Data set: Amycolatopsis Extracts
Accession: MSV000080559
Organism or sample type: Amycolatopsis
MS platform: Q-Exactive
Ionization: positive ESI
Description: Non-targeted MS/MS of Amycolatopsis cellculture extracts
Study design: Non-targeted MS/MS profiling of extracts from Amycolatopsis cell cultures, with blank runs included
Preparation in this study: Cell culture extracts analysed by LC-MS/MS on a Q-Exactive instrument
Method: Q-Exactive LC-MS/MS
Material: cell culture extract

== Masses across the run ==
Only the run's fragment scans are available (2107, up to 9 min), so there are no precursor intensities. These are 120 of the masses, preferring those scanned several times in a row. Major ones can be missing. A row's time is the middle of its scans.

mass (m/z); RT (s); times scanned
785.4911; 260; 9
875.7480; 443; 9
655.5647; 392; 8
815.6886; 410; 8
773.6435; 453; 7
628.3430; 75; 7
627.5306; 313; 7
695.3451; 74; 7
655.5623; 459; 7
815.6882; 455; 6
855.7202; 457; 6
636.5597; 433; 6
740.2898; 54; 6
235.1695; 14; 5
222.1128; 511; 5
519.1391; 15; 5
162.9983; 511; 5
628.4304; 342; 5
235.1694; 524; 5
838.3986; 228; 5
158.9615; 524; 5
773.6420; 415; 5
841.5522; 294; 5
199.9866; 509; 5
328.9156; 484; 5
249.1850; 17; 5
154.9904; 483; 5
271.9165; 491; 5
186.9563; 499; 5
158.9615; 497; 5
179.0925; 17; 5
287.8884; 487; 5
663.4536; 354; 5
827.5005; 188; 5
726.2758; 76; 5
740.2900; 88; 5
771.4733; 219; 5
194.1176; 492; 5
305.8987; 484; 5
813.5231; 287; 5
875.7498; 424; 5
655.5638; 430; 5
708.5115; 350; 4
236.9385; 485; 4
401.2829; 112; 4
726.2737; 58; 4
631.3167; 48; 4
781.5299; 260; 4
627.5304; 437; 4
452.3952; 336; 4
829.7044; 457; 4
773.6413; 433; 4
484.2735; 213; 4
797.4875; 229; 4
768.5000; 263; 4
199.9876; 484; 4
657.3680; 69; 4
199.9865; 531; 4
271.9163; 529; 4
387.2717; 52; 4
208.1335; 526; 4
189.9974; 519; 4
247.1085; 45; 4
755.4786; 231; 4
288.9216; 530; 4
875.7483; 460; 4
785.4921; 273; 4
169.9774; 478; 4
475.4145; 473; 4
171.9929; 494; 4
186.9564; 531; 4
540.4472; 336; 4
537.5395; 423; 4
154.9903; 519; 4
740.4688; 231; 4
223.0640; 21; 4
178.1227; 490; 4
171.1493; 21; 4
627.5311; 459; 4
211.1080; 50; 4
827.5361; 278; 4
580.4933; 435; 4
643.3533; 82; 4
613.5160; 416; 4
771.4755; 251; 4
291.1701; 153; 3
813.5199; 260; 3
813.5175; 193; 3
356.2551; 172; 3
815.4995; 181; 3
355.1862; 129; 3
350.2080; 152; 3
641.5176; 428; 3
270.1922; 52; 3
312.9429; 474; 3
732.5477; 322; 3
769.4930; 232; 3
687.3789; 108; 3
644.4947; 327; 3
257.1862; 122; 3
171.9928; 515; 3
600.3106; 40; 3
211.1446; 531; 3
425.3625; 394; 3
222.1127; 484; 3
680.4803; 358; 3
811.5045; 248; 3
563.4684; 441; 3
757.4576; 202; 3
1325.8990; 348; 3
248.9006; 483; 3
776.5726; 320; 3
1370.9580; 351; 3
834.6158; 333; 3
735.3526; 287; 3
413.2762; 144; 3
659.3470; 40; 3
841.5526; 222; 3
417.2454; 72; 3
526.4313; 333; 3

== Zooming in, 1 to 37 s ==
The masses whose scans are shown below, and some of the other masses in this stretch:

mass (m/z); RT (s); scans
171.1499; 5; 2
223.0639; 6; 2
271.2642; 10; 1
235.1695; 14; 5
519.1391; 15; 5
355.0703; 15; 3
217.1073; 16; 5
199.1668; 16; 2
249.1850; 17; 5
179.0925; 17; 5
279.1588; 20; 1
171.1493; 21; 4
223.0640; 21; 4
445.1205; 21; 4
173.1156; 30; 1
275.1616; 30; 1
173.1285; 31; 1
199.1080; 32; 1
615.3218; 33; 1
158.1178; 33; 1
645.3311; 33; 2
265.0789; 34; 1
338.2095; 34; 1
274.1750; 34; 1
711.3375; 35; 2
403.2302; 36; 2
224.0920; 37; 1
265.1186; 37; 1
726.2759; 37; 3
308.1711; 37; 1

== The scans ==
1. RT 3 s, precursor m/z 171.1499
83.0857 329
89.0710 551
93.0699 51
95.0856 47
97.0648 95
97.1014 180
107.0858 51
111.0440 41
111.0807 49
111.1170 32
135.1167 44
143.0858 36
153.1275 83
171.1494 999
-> Ion C9H19N2O+, likely [M+H]+ of C9H18N2O; structure open. (p = 0.89).
Assigned peaks:
- 83.0857 C6H11+
- 89.0710 C3H9N2O+
- 93.0699 C7H9+
- 95.0856 C7H11+
- 97.0648 C6H9O+
- 97.1014 C7H13+
- 107.0858 C8H11+
- 111.0807 C7H11O+
- 111.1170 C8H15+
- 171.1494 precursor

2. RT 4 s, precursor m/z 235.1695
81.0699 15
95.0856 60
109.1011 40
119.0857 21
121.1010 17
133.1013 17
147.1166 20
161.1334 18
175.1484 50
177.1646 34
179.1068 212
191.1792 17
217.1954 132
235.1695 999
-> Ion C15H23O2+, likely [M+H]+ of C15H22O2; structure open. (p = 0.95).
Assigned peaks:
- 81.0699 C6H9+
- 95.0856 C7H11+
- 109.1011 C8H13+
- 119.0857 C9H11+
- 121.1010 C9H13+
- 133.1013 C10H13+
- 147.1166 C11H15+
- 161.1334 C12H17+
- 175.1484 C13H19+
- 177.1646 C13H21+
- 179.1068 C11H15O2+
- 191.1792 C14H23+
- 235.1695 precursor
Candidates for C15H22O2 [M+H]+, with the chance of each:
- 3,5-Ditert-butyl-4-hydroxybenzaldehyde, CC(C)(C)c1cc(C=O)cc(C(C)(C)C)c1O 47%
- 3,5-Di-tert-butylsalicylaldehyde, CC(C)(C)c1cc(C=O)c(O)c(C(C)(C)C)c1 7%
- none of these 46%

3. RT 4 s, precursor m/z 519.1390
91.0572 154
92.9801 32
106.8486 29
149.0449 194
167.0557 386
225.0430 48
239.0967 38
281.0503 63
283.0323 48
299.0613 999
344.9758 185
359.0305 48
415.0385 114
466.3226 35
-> Reads as siloxane background ion. (p = 0.95)

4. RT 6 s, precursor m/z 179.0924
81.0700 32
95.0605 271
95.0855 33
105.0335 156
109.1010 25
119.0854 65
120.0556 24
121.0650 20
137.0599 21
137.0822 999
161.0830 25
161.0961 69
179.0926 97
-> Ion C8H11N4O+, likely [M+H]+ of C8H10N4O; structure open. (p = 0.88).
Assigned peaks:
- 95.0605 C5H7N2+
- 137.0822 C6H9N4+
- 179.0926 precursor

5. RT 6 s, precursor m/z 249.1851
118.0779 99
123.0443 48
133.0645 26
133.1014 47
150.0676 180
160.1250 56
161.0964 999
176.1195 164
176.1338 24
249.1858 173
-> Ion formula C16H25O2+; adduct and structure open. (p = 0.96).
Assigned peaks:
- 123.0443 C7H7O2+
- 133.1014 C10H13+
- 150.0676 C9H10O2+•
- 161.0964 C11H13O+
- 176.1195 C12H16O+•
- 249.1858 precursor

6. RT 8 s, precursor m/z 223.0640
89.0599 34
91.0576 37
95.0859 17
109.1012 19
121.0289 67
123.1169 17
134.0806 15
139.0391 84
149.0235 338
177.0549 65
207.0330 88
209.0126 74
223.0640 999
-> Probably not a sample metabolite as such: calcium adduct ion, CaC10H15O3+. (p = 0.57)

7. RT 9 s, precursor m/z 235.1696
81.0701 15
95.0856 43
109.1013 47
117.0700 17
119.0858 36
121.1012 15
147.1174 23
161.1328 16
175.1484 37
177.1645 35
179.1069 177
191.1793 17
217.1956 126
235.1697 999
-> Ion C15H23O2+, likely [M+H]+ of C15H22O2; structure open. (p = 0.96).
Assigned peaks:
- 81.0701 C6H9+
- 95.0856 C7H11+
- 109.1013 C8H13+
- 117.0700 C9H9+
- 119.0858 C9H11+
- 121.1012 C9H13+
- 147.1174 C11H15+
- 161.1328 C12H17+
- 175.1484 C13H19+
- 177.1645 C13H21+
- 179.1069 C11H15O2+
- 191.1793 C14H23+
- 235.1697 precursor
Candidates for C15H22O2 [M+H]+, with the chance of each:
- 3,5-Ditert-butyl-4-hydroxybenzaldehyde, CC(C)(C)c1cc(C=O)cc(C(C)(C)C)c1O 48%
- 3,5-Di-tert-butylsalicylaldehyde, CC(C)(C)c1cc(C=O)c(O)c(C(C)(C)C)c1 7%
- none of these 45%

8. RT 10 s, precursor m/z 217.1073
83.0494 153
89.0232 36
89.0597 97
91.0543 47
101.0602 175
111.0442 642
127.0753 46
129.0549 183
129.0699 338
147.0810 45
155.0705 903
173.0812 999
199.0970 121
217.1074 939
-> Tentatively Lactone G (AA-DEG), O=C1CCCCC(=O)OCCOCCO1 or a related isomer (C10H16O5, [M+H]+). (p = 0.61).
Assigned peaks:
- 83.0494 C5H7O+
- 89.0597 C4H9O2+
- 91.0543 C7H7+
- 101.0602 C5H9O2+
- 111.0442 C6H7O2+
- 127.0753 C7H11O2+
- 129.0549 C6H9O3+
- 155.0705 C8H11O3+
- 173.0812 C8H13O4+
- 199.0970 C10H15O4+
- 217.1074 precursor
Candidates for C10H16O5 [M+H]+, with the chance of each:
- Lactone G (AA-DEG), O=C1CCCCC(=O)OCCOCCO1 38%
- none of these 62%

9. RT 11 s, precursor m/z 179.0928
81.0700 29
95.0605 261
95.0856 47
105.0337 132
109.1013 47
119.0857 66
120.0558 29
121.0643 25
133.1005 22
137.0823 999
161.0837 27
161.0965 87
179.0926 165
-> Ion formula C8H11N4O+; adduct and structure open. (p = 1.00).
Assigned peaks:
- 95.0605 C5H7N2+
- 137.0823 C6H9N4+
- 179.0926 precursor

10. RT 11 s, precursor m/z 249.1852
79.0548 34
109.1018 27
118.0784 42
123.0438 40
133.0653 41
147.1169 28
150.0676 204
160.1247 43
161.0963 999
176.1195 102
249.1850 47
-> Ion formula C16H25O2+; adduct and structure open. (p = 0.96).
Assigned peaks:
- 133.0653 C9H9O+
- 150.0676 C9H10O2+•
- 161.0963 C11H13O+
- 176.1195 C12H16O+•
- 249.1850 precursor

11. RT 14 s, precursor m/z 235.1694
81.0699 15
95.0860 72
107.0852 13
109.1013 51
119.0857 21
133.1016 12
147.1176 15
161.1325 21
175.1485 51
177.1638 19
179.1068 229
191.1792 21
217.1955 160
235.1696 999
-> Ion C15H23O2+, likely [M+H]+ of C15H22O2; structure open. (p = 0.96).
Assigned peaks:
- 81.0699 C6H9+
- 95.0860 C7H11+
- 107.0852 C8H11+
- 109.1013 C8H13+
- 119.0857 C9H11+
- 133.1016 C10H13+
- 147.1176 C11H15+
- 161.1325 C12H17+
- 175.1485 C13H19+
- 177.1638 C13H21+
- 179.1068 C11H15O2+
- 191.1792 C14H23+
- 235.1696 precursor
Candidates for C15H22O2 [M+H]+, with the chance of each:
- 3,5-Ditert-butyl-4-hydroxybenzaldehyde, CC(C)(C)c1cc(C=O)cc(C(C)(C)C)c1O 48%
- 3,5-Di-tert-butylsalicylaldehyde, CC(C)(C)c1cc(C=O)c(O)c(C(C)(C)C)c1 7%
- none of these 45%

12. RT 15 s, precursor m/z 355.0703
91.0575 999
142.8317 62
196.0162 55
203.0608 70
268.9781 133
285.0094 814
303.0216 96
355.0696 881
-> Reads as siloxane background ion. (p = 0.95)

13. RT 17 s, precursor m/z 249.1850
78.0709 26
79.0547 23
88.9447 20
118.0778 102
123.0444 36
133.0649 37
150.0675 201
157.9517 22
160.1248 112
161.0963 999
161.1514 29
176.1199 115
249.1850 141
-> Ion formula C16H25O2+; adduct and structure open. (p = 0.96).
Assigned peaks:
- 118.0778 C9H10+•
- 150.0675 C9H10O2+•
- 160.1248 C12H16+•
- 161.0963 C11H13O+
- 176.1199 C12H16O+•
- 249.1850 precursor

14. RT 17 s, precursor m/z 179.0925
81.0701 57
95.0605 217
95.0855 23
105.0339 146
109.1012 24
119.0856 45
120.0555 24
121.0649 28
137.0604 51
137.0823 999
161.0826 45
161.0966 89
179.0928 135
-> Ion formula C8H11N4O+; adduct and structure open. (p = 1.00).
Assigned peaks:
- 81.0701 C6H9+
- 95.0605 C5H7N2+
- 137.0823 C6H9N4+
- 161.0826 C8H9N4+
- 179.0928 precursor

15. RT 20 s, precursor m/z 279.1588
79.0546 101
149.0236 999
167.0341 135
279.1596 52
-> Ion C16H23O4+, likely [M+H]+ of C16H22O4; structure open. (p = 0.96).
Assigned peaks:
- 79.0546 C6H7+
- 149.0236 C8H5O3+
- 167.0341 C8H7O4+
- 279.1596 precursor
Candidates for C16H22O4 [M+H]+, with the chance of each:
- Diisobutyl phthalate, CC(C)COC(=O)c1ccccc1C(=O)OCC(C)C 34%
- Dibutyl phthalate, CCCCOC(=O)c1ccccc1C(=O)OCCCC 5%
- Octyl hydrogen phthalate, CCCCCCCCOC(=O)c1ccccc1C(=O)O 4%
- none of these 57%

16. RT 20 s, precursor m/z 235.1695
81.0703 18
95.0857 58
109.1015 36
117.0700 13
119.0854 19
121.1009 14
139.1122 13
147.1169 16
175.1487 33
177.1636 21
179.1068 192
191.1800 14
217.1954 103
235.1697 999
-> Ion C15H23O2+, likely [M+H]+ of C15H22O2; structure open. (p = 0.96).
Assigned peaks:
- 81.0703 C6H9+
- 95.0857 C7H11+
- 109.1015 C8H13+
- 117.0700 C9H9+
- 119.0854 C9H11+
- 121.1009 C9H13+
- 139.1122 C9H15O+
- 147.1169 C11H15+
- 175.1487 C13H19+
- 177.1636 C13H21+
- 179.1068 C11H15O2+
- 191.1800 C14H23+
- 235.1697 precursor
Candidates for C15H22O2 [M+H]+, with the chance of each:
- 3,5-Ditert-butyl-4-hydroxybenzaldehyde, CC(C)(C)c1cc(C=O)cc(C(C)(C)C)c1O 48%
- 3,5-Di-tert-butylsalicylaldehyde, CC(C)(C)c1cc(C=O)c(O)c(C(C)(C)C)c1 7%
- none of these 45%

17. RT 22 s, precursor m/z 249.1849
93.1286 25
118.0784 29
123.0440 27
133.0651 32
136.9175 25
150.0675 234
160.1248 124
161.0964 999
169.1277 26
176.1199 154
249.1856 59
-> Ion C16H25O2+, likely [M+H]+ of C16H24O2; structure open. (p = 0.85).
Assigned peaks:
- 150.0675 C9H10O2+•
- 160.1248 C12H16+•
- 161.0964 C11H13O+
- 176.1199 C12H16O+•
- 249.1856 precursor

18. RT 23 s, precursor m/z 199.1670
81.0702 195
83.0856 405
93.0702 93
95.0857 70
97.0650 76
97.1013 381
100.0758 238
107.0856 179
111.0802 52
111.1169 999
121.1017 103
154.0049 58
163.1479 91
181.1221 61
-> No annotation.

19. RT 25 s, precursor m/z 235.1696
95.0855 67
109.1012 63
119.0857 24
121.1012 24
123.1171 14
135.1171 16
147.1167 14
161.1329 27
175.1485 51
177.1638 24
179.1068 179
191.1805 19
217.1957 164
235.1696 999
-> Ion C15H23O2+, likely [M+H]+ of C15H22O2; structure open. (p = 0.94).
Assigned peaks:
- 95.0855 C7H11+
- 109.1012 C8H13+
- 119.0857 C9H11+
- 121.1012 C9H13+
- 123.1171 C9H15+
- 135.1171 C10H15+
- 147.1167 C11H15+
- 161.1329 C12H17+
- 175.1485 C13H19+
- 177.1638 C13H21+
- 179.1068 C11H15O2+
- 191.1805 C14H23+
- 235.1696 precursor
Candidates for C15H22O2 [M+H]+, with the chance of each:
- 3,5-Ditert-butyl-4-hydroxybenzaldehyde, CC(C)(C)c1cc(C=O)cc(C(C)(C)C)c1O 47%
- 3,5-Di-tert-butylsalicylaldehyde, CC(C)(C)c1cc(C=O)c(O)c(C(C)(C)C)c1 7%
- none of these 46%

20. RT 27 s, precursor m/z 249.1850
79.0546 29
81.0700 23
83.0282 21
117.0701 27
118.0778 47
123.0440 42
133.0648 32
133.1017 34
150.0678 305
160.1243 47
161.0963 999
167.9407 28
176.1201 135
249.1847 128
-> Ion formula C16H25O2+; adduct and structure open. (p = 0.96).
Assigned peaks:
- 123.0440 C7H7O2+
- 150.0678 C9H10O2+•
- 161.0963 C11H13O+
- 176.1201 C12H16O+•
- 249.1847 precursor

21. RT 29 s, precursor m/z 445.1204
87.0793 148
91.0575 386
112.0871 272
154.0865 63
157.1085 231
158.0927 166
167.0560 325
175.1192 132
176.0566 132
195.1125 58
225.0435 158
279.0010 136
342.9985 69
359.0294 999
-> Reads as siloxane background ion. (p = 0.61)

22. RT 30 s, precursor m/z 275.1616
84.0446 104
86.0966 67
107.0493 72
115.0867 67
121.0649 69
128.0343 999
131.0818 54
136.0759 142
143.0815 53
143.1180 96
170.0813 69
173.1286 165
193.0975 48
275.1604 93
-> By mass alone: 143.0815 C6H11N2O2+, 128.0343 C5H6NO3+, 115.0867 C5H11N2O+, 86.0966 C5H12N+, 84.0446 C4H6NO+.

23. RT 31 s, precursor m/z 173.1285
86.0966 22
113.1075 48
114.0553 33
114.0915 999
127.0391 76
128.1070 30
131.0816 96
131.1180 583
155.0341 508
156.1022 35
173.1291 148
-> Likely N-(4-acetamidobutyl)acetamide, CC(=O)NCCCCNC(C)=O (C8H16N2O2, [M+H]+). (p = 0.73).
Assigned peaks:
- 113.1075 C6H13N2+
- 114.0915 C6H12NO+ from *CCCCNC(C)=O
- 131.0816 C5H11N2O2+
- 131.1180 C6H15N2O+
- 173.1291 precursor
Candidates for C8H16N2O2 [M+H]+, with the chance of each:
- N-(4-acetamidobutyl)acetamide, CC(=O)NCCCCNC(C)=O 73%
- none of these 27%

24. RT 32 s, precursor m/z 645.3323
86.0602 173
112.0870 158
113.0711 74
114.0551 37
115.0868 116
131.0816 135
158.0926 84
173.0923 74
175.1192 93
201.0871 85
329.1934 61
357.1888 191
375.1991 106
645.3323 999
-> By mass alone: 131.0816 C5H11N2O2+, 115.0868 C5H11N2O+, 114.0551 C5H8NO2+, 113.0711 C5H9N2O+, 86.0602 C4H8NO+.

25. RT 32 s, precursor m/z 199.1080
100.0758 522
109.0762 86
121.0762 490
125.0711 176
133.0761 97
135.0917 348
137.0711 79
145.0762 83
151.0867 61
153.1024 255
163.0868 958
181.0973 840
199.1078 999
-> Ion C9H15N2O3+, likely [M+H]+ of C9H14N2O3; structure open. (p = 0.99). Class: Diazines.
Assigned peaks:
- 100.0758 C5H10NO+
- 109.0762 C6H9N2+
- 121.0762 C7H9N2+
- 125.0711 C6H9N2O+
- 133.0761 C8H9N2+
- 135.0917 C8H11N2+
- 137.0711 C7H9N2O+
- 145.0762 C9H9N2+
- 151.0867 C8H11N2O+
- 153.1024 C8H13N2O+
- 163.0868 C9H11N2O+
- 181.0973 C9H13N2O2+
- 199.1078 precursor
Candidates for C9H14N2O3 [M+H]+, with the chance of each:
- 2-Methyl-3-(2',3',4'-trihydroxybutyl)pyrazine, Cc1nccnc1CC(O)C(O)CO 26%
- 4-(6-methylpyrazin-2-yl)butane-1,2,3-triol, Cc1cncc(CC(O)C(O)CO)n1 22%
- none of these 52%

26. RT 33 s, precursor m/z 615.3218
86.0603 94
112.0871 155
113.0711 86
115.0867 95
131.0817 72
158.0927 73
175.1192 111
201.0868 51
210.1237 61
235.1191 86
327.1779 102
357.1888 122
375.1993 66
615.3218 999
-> Formula candidates: C28H47N4O11+ 0.10. By mass alone: 131.0817 C5H11N2O2+, 115.0867 C5H11N2O+, 113.0711 C5H9N2O+, 86.0603 C4H8NO+.

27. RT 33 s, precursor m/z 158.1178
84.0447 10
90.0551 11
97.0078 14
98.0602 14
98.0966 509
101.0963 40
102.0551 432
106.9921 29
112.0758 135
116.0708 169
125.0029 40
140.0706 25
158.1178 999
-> Ion formula C8H16NO2+; adduct and structure open. (p = 0.95).
Assigned peaks:
- 98.0966 C6H12N+
- 101.0963 C6H13O+
- 102.0551 C4H8NO2+
- 112.0758 C6H10NO+
- 116.0708 C5H10NO2+
- 158.1178 precursor

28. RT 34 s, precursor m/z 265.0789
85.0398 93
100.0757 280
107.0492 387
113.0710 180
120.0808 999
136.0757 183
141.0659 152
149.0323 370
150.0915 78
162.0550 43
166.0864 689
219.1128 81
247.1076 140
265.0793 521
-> Tentatively Thymidine, Cc1cn(C2CC(O)C(CO)O2)c(=O)[nH]c1=O or a related isomer (C10H14N2O5, [M+Na]+). A better scan would help confirm this. (p = 0.67).
Assigned peaks:
- 85.0398 C3H5N2O+
- 100.0757 C5H10NO+
- 107.0492 C7H7O+
- 113.0710 C5H9N2O+
- 120.0808 C8H10N+
- 136.0757 C8H10NO+
- 141.0659 C6H9N2O2+
- 149.0323 C5H6N2NaO2+
- 150.0915 C9H12NO+
- 162.0550 C9H8NO2+
- 166.0864 C9H12NO2+
- 265.0793 precursor
Candidates for C10H14N2O5 [M+Na]+, with the chance of each:
- Thymidine, Cc1cn(C2CC(O)C(CO)O2)c(=O)[nH]c1=O 30%
- Cc1cn(C2OCC(O)C2CO)c(=O)nc1O 3%
- none of these 67%

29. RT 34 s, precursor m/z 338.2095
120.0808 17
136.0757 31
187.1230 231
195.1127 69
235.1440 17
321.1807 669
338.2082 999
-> Formula candidates: C17H28N3O4+ 0.67. Top candidate: [M+H]+ of C17H27N3O4. Assuming C17H28N3O4+: fragment formulas: 321.1807 C17H25N2O4+, 195.1127 C10H15N2O2+, 187.1230 C12H15N2+, 136.0757 C8H10NO+.

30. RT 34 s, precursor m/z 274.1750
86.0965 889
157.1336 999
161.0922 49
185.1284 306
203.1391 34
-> Ion C12H24N3O4+, likely [M+H]+ of C12H23N3O4; structure open. (p = 0.99).
Assigned peaks:
- 86.0965 C5H12N+
- 157.1336 C8H17N2O+
- 161.0922 C6H13N2O3+
- 185.1284 C9H17N2O2+
Candidates for C12H23N3O4 [M+H]+, with the chance of each:
- Ile-Ala-Ala, CCC(C)C(N)C(=O)NC(C)C(=O)NC(C)C(=O)O 13%
- Leu-Ala-Ala, CC(C)CC(N)C(=O)NC(C)C(=O)NC(C)C(=O)O 7%
- Ala-Ile-Ala, CCC(C)C(NC(=O)C(C)N)C(=O)NC(C)C(=O)O 5%
- Ala-Leu-Ala, CC(C)CC(NC(=O)C(C)N)C(=O)NC(C)C(=O)O 3%
- none of these 72%

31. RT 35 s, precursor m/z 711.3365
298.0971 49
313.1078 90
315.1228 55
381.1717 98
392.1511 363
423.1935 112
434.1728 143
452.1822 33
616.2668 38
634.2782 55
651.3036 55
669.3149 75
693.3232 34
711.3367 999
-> Not annotated.

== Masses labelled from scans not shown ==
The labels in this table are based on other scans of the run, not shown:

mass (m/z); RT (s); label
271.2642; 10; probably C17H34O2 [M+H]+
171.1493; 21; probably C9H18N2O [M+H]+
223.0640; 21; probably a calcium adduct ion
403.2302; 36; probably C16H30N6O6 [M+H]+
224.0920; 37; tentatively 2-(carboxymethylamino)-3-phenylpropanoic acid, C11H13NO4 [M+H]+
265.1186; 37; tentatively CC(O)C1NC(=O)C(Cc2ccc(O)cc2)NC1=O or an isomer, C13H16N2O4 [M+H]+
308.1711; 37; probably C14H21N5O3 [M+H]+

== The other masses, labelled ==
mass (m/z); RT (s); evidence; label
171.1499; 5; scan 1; probably C9H18N2O [M+H]+
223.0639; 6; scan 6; probably a calcium adduct ion
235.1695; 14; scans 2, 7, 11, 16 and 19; probably C15H22O2 [M+H]+
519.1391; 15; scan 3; probably a siloxane background ion
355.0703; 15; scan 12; probably a siloxane background ion
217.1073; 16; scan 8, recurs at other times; tentatively Lactone G (AA-DEG) or an isomer, C10H16O5 [M+H]+, usually a lab contaminant (perhaps background, or a peak's tail)
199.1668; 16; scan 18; unknown
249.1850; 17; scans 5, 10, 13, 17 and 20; probably C16H24O2 [M+H]+
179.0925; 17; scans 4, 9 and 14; probably C8H10N4O [M+H]+
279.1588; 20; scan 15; probably C16H22O4 [M+H]+
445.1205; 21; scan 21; probably a siloxane background ion
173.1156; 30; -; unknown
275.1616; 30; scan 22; unknown
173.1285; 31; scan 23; likely N-(4-acetamidobutyl)acetamide, C8H16N2O2 [M+H]+
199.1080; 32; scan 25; probably C9H14N2O3 [M+H]+
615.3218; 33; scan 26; unknown
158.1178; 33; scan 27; C8H16NO2+
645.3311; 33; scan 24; unknown
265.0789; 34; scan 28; tentatively Thymidine or an isomer, C10H14N2O5 [M+Na]+
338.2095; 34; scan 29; unknown
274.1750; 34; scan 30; probably C12H23N3O4 [M+H]+
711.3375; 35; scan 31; unknown
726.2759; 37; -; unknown